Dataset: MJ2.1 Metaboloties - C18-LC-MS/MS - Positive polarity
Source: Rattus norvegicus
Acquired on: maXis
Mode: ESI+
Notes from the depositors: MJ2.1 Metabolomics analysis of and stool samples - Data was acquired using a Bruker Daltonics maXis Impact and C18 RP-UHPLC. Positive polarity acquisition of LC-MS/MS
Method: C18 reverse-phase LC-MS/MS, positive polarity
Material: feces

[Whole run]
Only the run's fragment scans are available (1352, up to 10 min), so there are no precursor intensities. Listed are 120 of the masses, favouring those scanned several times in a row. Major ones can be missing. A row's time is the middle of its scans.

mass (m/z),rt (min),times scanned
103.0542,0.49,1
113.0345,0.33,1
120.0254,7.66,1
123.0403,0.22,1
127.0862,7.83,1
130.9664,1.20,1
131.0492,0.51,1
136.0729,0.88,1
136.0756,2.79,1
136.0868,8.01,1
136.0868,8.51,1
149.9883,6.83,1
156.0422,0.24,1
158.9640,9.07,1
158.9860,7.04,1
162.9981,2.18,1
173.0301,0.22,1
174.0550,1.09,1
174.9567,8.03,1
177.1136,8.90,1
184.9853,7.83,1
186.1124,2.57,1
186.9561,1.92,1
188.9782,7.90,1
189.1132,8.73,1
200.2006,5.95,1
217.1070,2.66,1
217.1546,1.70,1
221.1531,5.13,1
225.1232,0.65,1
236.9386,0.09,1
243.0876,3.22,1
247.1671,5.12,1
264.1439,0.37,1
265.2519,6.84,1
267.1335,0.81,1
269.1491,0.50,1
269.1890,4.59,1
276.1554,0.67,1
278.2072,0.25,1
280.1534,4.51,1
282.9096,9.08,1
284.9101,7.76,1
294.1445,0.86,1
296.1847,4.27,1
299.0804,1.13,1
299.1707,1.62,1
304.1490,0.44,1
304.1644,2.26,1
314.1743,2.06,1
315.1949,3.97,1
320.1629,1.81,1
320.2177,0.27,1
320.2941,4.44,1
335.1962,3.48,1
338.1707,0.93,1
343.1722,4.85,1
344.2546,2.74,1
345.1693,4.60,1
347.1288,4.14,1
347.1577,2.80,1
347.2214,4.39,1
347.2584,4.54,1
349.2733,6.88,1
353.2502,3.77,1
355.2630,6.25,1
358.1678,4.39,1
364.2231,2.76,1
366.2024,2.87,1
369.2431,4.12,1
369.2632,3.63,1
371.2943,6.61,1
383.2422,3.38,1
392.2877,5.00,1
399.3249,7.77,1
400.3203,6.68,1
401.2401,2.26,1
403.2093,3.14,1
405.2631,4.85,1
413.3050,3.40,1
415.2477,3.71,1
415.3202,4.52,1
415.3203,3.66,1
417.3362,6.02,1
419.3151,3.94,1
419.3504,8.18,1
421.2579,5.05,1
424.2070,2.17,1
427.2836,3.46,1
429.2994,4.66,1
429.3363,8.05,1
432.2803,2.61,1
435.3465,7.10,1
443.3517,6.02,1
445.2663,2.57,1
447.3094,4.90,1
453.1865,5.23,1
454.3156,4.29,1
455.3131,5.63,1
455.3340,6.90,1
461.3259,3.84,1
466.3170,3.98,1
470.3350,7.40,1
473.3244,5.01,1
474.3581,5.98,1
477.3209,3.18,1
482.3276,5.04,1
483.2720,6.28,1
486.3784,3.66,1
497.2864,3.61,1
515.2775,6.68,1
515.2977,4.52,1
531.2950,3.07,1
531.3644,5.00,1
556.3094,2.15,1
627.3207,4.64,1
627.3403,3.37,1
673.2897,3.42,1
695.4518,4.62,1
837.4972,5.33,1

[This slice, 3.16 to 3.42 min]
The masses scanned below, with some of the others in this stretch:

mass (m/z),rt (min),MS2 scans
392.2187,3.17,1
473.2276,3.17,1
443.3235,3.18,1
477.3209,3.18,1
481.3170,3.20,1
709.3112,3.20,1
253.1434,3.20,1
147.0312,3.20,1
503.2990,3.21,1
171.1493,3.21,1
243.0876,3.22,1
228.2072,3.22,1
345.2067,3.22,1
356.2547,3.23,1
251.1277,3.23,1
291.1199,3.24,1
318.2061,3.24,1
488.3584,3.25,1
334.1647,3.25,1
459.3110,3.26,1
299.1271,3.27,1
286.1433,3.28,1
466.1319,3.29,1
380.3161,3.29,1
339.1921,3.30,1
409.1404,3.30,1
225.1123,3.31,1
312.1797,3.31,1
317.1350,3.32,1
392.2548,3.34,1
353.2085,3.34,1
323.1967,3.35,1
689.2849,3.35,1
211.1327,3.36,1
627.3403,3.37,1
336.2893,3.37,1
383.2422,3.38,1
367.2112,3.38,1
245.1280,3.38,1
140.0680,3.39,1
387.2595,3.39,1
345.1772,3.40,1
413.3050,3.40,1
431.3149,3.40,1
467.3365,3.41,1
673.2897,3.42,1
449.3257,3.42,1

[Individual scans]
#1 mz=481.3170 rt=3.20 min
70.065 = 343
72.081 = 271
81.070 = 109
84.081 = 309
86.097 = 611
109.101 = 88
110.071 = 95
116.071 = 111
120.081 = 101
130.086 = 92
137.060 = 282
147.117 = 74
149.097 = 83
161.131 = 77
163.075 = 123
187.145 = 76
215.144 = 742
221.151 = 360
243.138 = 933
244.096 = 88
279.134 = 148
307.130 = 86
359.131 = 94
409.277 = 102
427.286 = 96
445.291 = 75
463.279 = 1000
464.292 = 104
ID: Mass differences fit NH3 to 464.292. By mass alone: 149.097 C10H13O+, 147.117 C11H15+, 120.081 C8H10N+, 116.071 C5H10NO2+, 110.071 C5H8N3+, 109.101 C8H13+, 86.097 C5H12N+, 84.081 C5H10N+, 81.070 C6H9+, 72.081 C4H10N+, 70.065 C4H8N+. Formula: undetermined. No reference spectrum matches.

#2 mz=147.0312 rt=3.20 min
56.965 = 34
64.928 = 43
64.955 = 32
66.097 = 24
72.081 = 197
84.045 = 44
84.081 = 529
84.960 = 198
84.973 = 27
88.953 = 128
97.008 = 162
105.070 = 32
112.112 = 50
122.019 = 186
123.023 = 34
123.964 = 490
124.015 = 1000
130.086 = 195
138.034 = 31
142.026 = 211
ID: Formula: undetermined. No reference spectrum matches.

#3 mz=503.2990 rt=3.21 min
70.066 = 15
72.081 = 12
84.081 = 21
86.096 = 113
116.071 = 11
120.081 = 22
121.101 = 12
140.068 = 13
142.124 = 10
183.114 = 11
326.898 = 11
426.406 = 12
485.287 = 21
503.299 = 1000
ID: Mass differences fit H2O to 485.287. By mass alone: 121.101 C9H13+, 120.081 C8H10N+, 116.071 C5H10NO2+, 86.096 C5H12N+, 84.081 C5H10N+, 72.081 C4H10N+, 70.066 C4H8N+. Formula: undetermined. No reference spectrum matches.

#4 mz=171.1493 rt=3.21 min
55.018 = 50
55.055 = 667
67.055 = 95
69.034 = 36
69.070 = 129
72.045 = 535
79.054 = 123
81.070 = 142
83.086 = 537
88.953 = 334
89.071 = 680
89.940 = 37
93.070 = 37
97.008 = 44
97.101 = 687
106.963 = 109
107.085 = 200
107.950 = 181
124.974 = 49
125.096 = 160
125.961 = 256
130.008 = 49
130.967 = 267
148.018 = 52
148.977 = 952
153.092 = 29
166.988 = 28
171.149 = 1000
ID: Likely formula C9H18N2O ([M+H]+, ion C9H19N2O+).
Possible structures for C9H18N2O [M+H]+ (probability): 3-Cyclohexyl-1,1-dimethylurea, CN(C)C(=O)NC1CCCCC1, p=0.21; not listed, p=0.79
Peak formulas, by exact mass: 55.018 C3H3O+; 55.055 C4H7+; 67.055 C5H7+; 69.070 C5H9+; 72.045 C3H6NO+ loss of C6H13N; 79.054 C6H7+; 81.070 C6H9+ loss of C3H10N2O; 83.086 C6H11+ loss of C3H8N2O; 89.071 C3H9N2O+ loss of C6H10; 97.101 C7H13+ loss of C2H6N2O; 107.085 C8H11+; 125.096 C8H13O+ loss of CH6N2; 171.149 precursor

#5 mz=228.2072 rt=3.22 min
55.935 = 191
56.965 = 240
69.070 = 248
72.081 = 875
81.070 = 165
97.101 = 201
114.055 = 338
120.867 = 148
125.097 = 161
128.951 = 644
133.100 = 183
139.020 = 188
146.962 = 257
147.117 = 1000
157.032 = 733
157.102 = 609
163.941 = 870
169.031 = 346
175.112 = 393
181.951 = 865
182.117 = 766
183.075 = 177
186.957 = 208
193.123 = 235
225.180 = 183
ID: By mass alone: 125.097 C8H13O+, 97.101 C7H13+, 81.070 C6H9+, 72.081 C4H10N+, 69.070 C5H9+. Formula: undetermined. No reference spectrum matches.

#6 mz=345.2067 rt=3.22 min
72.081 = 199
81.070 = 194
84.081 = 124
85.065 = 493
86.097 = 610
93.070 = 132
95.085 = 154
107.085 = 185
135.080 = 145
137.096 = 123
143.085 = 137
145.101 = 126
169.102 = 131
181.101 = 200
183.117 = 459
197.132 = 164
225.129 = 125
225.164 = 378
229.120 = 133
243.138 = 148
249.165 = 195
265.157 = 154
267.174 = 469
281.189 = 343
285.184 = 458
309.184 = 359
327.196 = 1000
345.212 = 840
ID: Mass differences fit H2O to 327.196. By mass alone: 145.101 C11H13+, 143.085 C11H11+, 137.096 C9H13O+, 107.085 C8H11+, 95.085 C7H11+, 93.070 C7H9+, 86.097 C5H12N+, 85.065 C5H9O+, 84.081 C5H10N+, 81.070 C6H9+, 72.081 C4H10N+. Formula: undetermined. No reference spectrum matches.

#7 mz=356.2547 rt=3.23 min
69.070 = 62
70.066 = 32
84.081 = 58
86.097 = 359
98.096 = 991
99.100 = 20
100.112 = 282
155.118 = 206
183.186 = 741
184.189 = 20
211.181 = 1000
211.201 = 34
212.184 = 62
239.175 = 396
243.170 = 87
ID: Ion formula probably C18H34N3O4+.
Peak formulas, by exact mass: 69.070 C5H9+; 84.081 C5H10N+; 86.097 C5H12N+; 98.096 C6H12N+; 100.112 C6H14N+; 155.118 C8H15N2O+; 183.186 C11H23N2+; 211.181 C12H23N2O+; 239.175 C13H23N2O2+; 243.170 C12H23N2O3+

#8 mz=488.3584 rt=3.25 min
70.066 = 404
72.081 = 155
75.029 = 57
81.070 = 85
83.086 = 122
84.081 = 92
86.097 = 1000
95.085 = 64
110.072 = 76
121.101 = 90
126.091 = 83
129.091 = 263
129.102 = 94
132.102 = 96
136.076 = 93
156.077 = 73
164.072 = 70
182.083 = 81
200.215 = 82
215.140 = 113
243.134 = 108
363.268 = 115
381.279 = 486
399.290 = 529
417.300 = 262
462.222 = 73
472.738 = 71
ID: Ion formula probably C26H50NO7+. A better scan would help confirm this.
Peak formulas, by exact mass: 81.070 C6H9+; 83.086 C6H11+; 95.085 C7H11+; 121.101 C9H13+; 129.091 C7H13O2+; 164.072 C9H10NO2+; 399.290 C26H39O3+; 417.300 C26H41O4+

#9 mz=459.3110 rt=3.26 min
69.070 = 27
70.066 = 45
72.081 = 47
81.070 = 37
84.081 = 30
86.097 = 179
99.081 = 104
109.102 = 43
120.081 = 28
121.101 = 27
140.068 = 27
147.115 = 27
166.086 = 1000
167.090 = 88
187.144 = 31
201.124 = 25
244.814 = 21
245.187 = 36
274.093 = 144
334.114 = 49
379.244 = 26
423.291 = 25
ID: By mass alone: 99.081 C6H11O+, 86.097 C5H12N+. Formula: undetermined. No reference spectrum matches.

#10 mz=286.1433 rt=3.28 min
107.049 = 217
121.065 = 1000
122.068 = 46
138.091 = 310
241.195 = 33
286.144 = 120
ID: Likely 3-(4-hydroxyphenyl)-N-[2-(4-hydroxyphenyl)ethyl]propanamide, O=C(CCc1ccc(O)cc1)NCCc1ccc(O)cc1 (C17H19NO3, [M+H]+). Likely class: Phenols.
Possible structures for C17H19NO3 [M+H]+ (probability): 3-(4-hydroxyphenyl)-N-[2-(4-hydroxyphenyl)ethyl]propanamide, O=C(CCc1ccc(O)cc1)NCCc1ccc(O)cc1, p=0.72; not listed, p=0.28
Peak formulas, by exact mass: 107.049 C7H7O+ hydroxybenzyl; 121.065 C8H9O+ (*CCc1ccc(O)cc1); 138.091 C8H12NO+ (*NCCc1ccc(O)cc1); 286.144 precursor

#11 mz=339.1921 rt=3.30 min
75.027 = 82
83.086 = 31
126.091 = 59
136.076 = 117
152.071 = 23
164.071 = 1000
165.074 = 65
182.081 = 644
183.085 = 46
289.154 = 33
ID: Ion formula probably C20H28NaO3+. Another ion of the same compound would help confirm this. Much of the strong signal is not assigned to this ion.

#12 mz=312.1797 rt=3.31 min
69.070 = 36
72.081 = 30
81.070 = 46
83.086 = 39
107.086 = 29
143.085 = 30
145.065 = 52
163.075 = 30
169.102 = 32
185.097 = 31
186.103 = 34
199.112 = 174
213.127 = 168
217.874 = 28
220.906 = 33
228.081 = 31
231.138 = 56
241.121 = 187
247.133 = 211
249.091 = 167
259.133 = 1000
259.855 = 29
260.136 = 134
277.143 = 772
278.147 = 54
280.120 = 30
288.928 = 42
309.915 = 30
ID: Ion formula probably C16H26NO5+.
Peak formulas, by exact mass: 81.070 C6H9+; 145.065 C10H9O+; 199.112 C14H15O+; 213.127 C15H17O+; 231.138 C15H19O2+; 241.121 C16H17O2+; 247.133 C15H19O3+; 259.133 C16H19O3+ loss of 2 H2O + NH3; 277.143 C16H21O4+ loss of H2O + NH3

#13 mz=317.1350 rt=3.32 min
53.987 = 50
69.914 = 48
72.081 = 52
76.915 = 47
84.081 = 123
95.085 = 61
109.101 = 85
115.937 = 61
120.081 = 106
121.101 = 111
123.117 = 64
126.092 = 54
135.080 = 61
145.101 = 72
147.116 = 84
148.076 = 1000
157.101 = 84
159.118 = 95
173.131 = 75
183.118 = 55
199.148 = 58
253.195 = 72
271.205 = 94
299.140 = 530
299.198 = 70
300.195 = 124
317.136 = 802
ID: By mass alone: 159.118 C12H15+, 157.101 C12H13+, 147.116 C11H15+, 145.101 C11H13+, 126.092 C7H12NO+, 123.117 C9H15+, 121.101 C9H13+, 120.081 C8H10N+, 109.101 C8H13+, 95.085 C7H11+, 84.081 C5H10N+, 72.081 C4H10N+. Formula: undetermined. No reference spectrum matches.

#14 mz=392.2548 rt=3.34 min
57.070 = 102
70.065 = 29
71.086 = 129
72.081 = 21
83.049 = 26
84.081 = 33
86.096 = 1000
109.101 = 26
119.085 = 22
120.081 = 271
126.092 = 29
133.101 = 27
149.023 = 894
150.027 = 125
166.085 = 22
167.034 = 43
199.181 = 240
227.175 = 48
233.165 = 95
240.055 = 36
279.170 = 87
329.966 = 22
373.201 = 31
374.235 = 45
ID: Tentatively Leu-Leu-Phe, CC(C)CC(N)C(=O)NC(CC(C)C)C(=O)NC(Cc1ccccc1)C(=O)O or a related isomer (C21H33N3O4, [M+H]+). Likely class: Polypeptides.
Possible structures for C21H33N3O4 [M+H]+ (probability): Leu-Leu-Phe, CC(C)CC(N)C(=O)NC(CC(C)C)C(=O)NC(Cc1ccccc1)C(=O)O, p=0.23; Leu-Ile-Phe, CCC(C)C(NC(=O)C(N)CC(C)C)C(=O)NC(Cc1ccccc1)C(=O)O, p=0.10; Ile-Leu-Phe, CCC(C)C(N)C(=O)NC(CC(C)C)C(=O)NC(Cc1ccccc1)C(=O)O, p=0.06; Ile-Ile-Phe, CCC(C)C(N)C(=O)NC(C(=O)NC(Cc1ccccc1)C(=O)O)C(C)CC, p=0.06; not listed, p=0.55
Peak formulas, by exact mass: 57.070 C4H9+; 71.086 C5H11+; 86.096 C5H12N+; 120.081 C8H10N+; 149.023 C8H5O3+; 167.034 C8H7O4+; 199.181 C11H23N2O+; 227.175 C12H23N2O2+; 233.165 C14H21N2O+; 279.170 C15H23N2O3+

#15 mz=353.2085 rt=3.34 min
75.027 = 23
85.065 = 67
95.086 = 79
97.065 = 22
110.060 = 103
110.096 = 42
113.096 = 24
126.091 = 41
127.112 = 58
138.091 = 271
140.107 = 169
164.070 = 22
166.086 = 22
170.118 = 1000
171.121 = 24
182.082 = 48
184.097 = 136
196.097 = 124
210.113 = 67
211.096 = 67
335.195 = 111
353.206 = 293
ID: Ion formula probably C18H29N2O5+. A better scan would help confirm this.
Peak formulas, by exact mass: 85.065 C5H9O+; 95.086 C7H11+; 110.060 C6H8NO+; 110.096 C7H12N+; 126.091 C7H12NO+; 127.112 C8H15O+; 138.091 C8H12NO+; 140.107 C8H14NO+; 170.118 C9H16NO2+; 182.082 C9H12NO3+; 184.097 C9H14NO3+; 196.097 C10H14NO3+; 210.113 C11H16NO3+; 211.096 C11H15O4+; 335.195 C18H27N2O4+ loss of H2O; 353.206 precursor

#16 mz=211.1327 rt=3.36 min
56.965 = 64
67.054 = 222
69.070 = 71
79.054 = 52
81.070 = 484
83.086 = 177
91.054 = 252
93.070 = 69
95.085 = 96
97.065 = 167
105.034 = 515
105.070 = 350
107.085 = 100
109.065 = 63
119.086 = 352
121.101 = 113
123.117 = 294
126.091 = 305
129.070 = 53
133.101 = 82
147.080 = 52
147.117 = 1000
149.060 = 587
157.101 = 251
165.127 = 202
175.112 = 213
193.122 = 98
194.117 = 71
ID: Tentatively the lipid FA 12:2;O2 (C12H20O4, [M+H-H2O]+).
Peak formulas, by exact mass: 67.054 C5H7+; 69.070 C5H9+; 79.054 C6H7+; 81.070 C6H9+; 83.086 C6H11+; 91.054 C7H7+; 93.070 C7H9+; 95.085 C7H11+; 97.065 C6H9O+; 105.034 C7H5O+; 105.070 C8H9+; 107.085 C8H11+; 109.065 C7H9O+; 119.086 C9H11+ loss of C3H8O3; 121.101 C9H13+ loss of C3H6O3; 123.117 C9H15+ loss of C3H4O3; 129.070 C10H9+; 133.101 C10H13+ loss of C2H6O3; 147.080 C10H11O+; 147.117 C11H15+ loss of CH2O2 + H2O; 149.060 C9H9O2+; 157.101 C12H13+ loss of 3 H2O; 165.127 C11H17O+ loss of CH2O2; 175.112 C12H15O+ loss of 2 H2O; 193.122 C12H17O2+ loss of H2O

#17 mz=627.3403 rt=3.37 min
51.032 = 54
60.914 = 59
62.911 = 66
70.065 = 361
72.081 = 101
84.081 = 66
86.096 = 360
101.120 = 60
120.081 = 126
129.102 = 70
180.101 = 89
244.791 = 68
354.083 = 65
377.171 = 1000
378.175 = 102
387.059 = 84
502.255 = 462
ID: Likely formula C33H46N4O8 ([M+H]+, ion C33H47N4O8+). A better scan would help confirm this.
Peak formulas, by exact mass: 70.065 C4H8N+; 72.081 C4H10N+; 84.081 C5H10N+; 86.096 C5H12N+; 120.081 C8H10N+; 129.102 C6H13N2O+; 180.101 C10H14NO2+; 377.171 C19H25N2O6+; 387.059 C16H11N4O8+; 502.255 C26H36N3O7+

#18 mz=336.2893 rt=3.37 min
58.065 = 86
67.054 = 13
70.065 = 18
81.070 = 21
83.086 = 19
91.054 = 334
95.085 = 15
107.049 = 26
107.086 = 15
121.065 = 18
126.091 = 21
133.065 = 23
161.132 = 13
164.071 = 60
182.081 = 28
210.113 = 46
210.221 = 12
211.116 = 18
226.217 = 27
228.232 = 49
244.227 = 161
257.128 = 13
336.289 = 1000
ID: Likely formula C21H38NO2 ([M]+, ion C21H38NO2+). Likely class: Benzene and substituted derivatives.
Possible structures for C21H38NO2 [M]+ (probability): C[N+](C)(CCCCCCCCCCC(O)CO)Cc1ccccc1 (in silico), p=0.18; not listed, p=0.82
Peak formulas, by exact mass: 58.065 C3H8N+; 70.065 C4H8N+; 81.070 C6H9+; 83.086 C6H11+; 91.054 C7H7+; 95.085 C7H11+; 107.049 C7H7O+; 107.086 C8H11+; 121.065 C8H9O+; 126.091 C7H12NO+; 133.065 C9H9O+; 226.217 C14H28NO+; 228.232 C14H30NO+; 244.227 C14H30NO2+ loss of C7H8; 336.289 precursor

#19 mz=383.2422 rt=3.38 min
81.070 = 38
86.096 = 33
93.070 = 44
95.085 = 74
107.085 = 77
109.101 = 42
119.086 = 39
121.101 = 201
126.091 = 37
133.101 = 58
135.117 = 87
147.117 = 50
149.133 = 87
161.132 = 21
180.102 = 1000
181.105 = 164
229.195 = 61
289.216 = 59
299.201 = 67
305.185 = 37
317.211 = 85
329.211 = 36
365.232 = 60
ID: Ion formula probably C21H35O6+. Another ion of the same compound would help confirm this. Much of the strong signal is not assigned to this ion.

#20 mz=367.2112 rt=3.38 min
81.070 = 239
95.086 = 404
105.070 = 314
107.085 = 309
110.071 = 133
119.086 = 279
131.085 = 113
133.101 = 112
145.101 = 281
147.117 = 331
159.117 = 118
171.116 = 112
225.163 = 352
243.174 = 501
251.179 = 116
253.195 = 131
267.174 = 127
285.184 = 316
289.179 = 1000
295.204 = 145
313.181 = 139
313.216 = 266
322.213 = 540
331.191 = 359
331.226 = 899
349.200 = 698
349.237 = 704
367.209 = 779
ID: Likely formula C20H30O6 ([M+H]+, ion C20H31O6+).
Peak formulas, by exact mass: 81.070 C6H9+; 95.086 C7H11+; 105.070 C8H9+; 107.085 C8H11+; 119.086 C9H11+; 131.085 C10H11+; 133.101 C10H13+; 145.101 C11H13+; 147.117 C11H15+; 159.117 C12H15+; 171.116 C13H15+; 225.163 C17H21+; 243.174 C17H23O+; 251.179 C19H23+; 253.195 C19H25+; 267.174 C19H23O+; 285.184 C19H25O2+; 289.179 C18H25O3+ loss of C2H6O3; 313.181 C20H25O3+ loss of 3 H2O; 322.213 C19H30O4+•; 331.191 C20H27O4+ loss of 2 H2O; 349.200 C20H29O5+ loss of H2O; 367.209 precursor

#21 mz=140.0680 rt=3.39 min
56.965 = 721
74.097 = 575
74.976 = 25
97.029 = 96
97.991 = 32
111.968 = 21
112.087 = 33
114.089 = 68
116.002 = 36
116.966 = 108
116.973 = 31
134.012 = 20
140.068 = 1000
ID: Formula: undetermined. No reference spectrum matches.

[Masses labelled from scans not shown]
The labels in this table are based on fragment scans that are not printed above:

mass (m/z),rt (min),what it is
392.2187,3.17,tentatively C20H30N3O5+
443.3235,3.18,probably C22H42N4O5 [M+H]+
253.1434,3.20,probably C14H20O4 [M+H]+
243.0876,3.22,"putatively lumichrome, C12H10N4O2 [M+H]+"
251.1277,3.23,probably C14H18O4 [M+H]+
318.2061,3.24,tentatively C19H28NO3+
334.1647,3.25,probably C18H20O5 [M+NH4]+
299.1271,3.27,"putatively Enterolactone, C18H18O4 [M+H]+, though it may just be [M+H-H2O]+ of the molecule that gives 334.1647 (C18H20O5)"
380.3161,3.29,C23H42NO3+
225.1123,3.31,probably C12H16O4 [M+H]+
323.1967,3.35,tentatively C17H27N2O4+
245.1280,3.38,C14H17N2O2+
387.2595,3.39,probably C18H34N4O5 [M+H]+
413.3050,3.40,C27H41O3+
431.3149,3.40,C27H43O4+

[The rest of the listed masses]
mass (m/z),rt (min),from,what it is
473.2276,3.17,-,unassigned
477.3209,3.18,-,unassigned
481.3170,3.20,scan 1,unassigned
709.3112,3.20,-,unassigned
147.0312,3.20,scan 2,unassigned
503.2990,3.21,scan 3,unassigned
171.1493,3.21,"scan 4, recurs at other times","probably C9H18N2O [M+H]+ (perhaps background, or a peak's tail)"
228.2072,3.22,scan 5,unassigned
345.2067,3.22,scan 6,unassigned
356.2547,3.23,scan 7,tentatively C18H34N3O4+
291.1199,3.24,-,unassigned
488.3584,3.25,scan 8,tentatively C26H50NO7+
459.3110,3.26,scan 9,unassigned
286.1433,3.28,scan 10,"likely 3-(4-hydroxyphenyl)-N-[2-(4-hydroxyphenyl)ethyl]propanamide, C17H19NO3 [M+H]+"
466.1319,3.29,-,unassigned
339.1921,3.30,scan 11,tentatively C20H28NaO3+ (the spectrum may be mixed)
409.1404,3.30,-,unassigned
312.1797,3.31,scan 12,tentatively C16H26NO5+
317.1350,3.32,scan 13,unassigned
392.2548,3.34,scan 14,"tentatively Leu-Leu-Phe or an isomer, C21H33N3O4 [M+H]+"
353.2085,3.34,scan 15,tentatively C18H29N2O5+
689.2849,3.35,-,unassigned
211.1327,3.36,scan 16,"tentatively FA 12:2;O2, C12H20O4 [M+H-H2O]+"
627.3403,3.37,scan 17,probably C33H46N4O8 [M+H]+
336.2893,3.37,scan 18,probably C21H38NO2 [M]+
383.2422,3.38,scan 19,tentatively C21H35O6+ (the spectrum may be mixed)
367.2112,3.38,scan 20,probably C20H30O6 [M+H]+
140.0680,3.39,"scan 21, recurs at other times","unassigned (perhaps background, or a peak's tail)"
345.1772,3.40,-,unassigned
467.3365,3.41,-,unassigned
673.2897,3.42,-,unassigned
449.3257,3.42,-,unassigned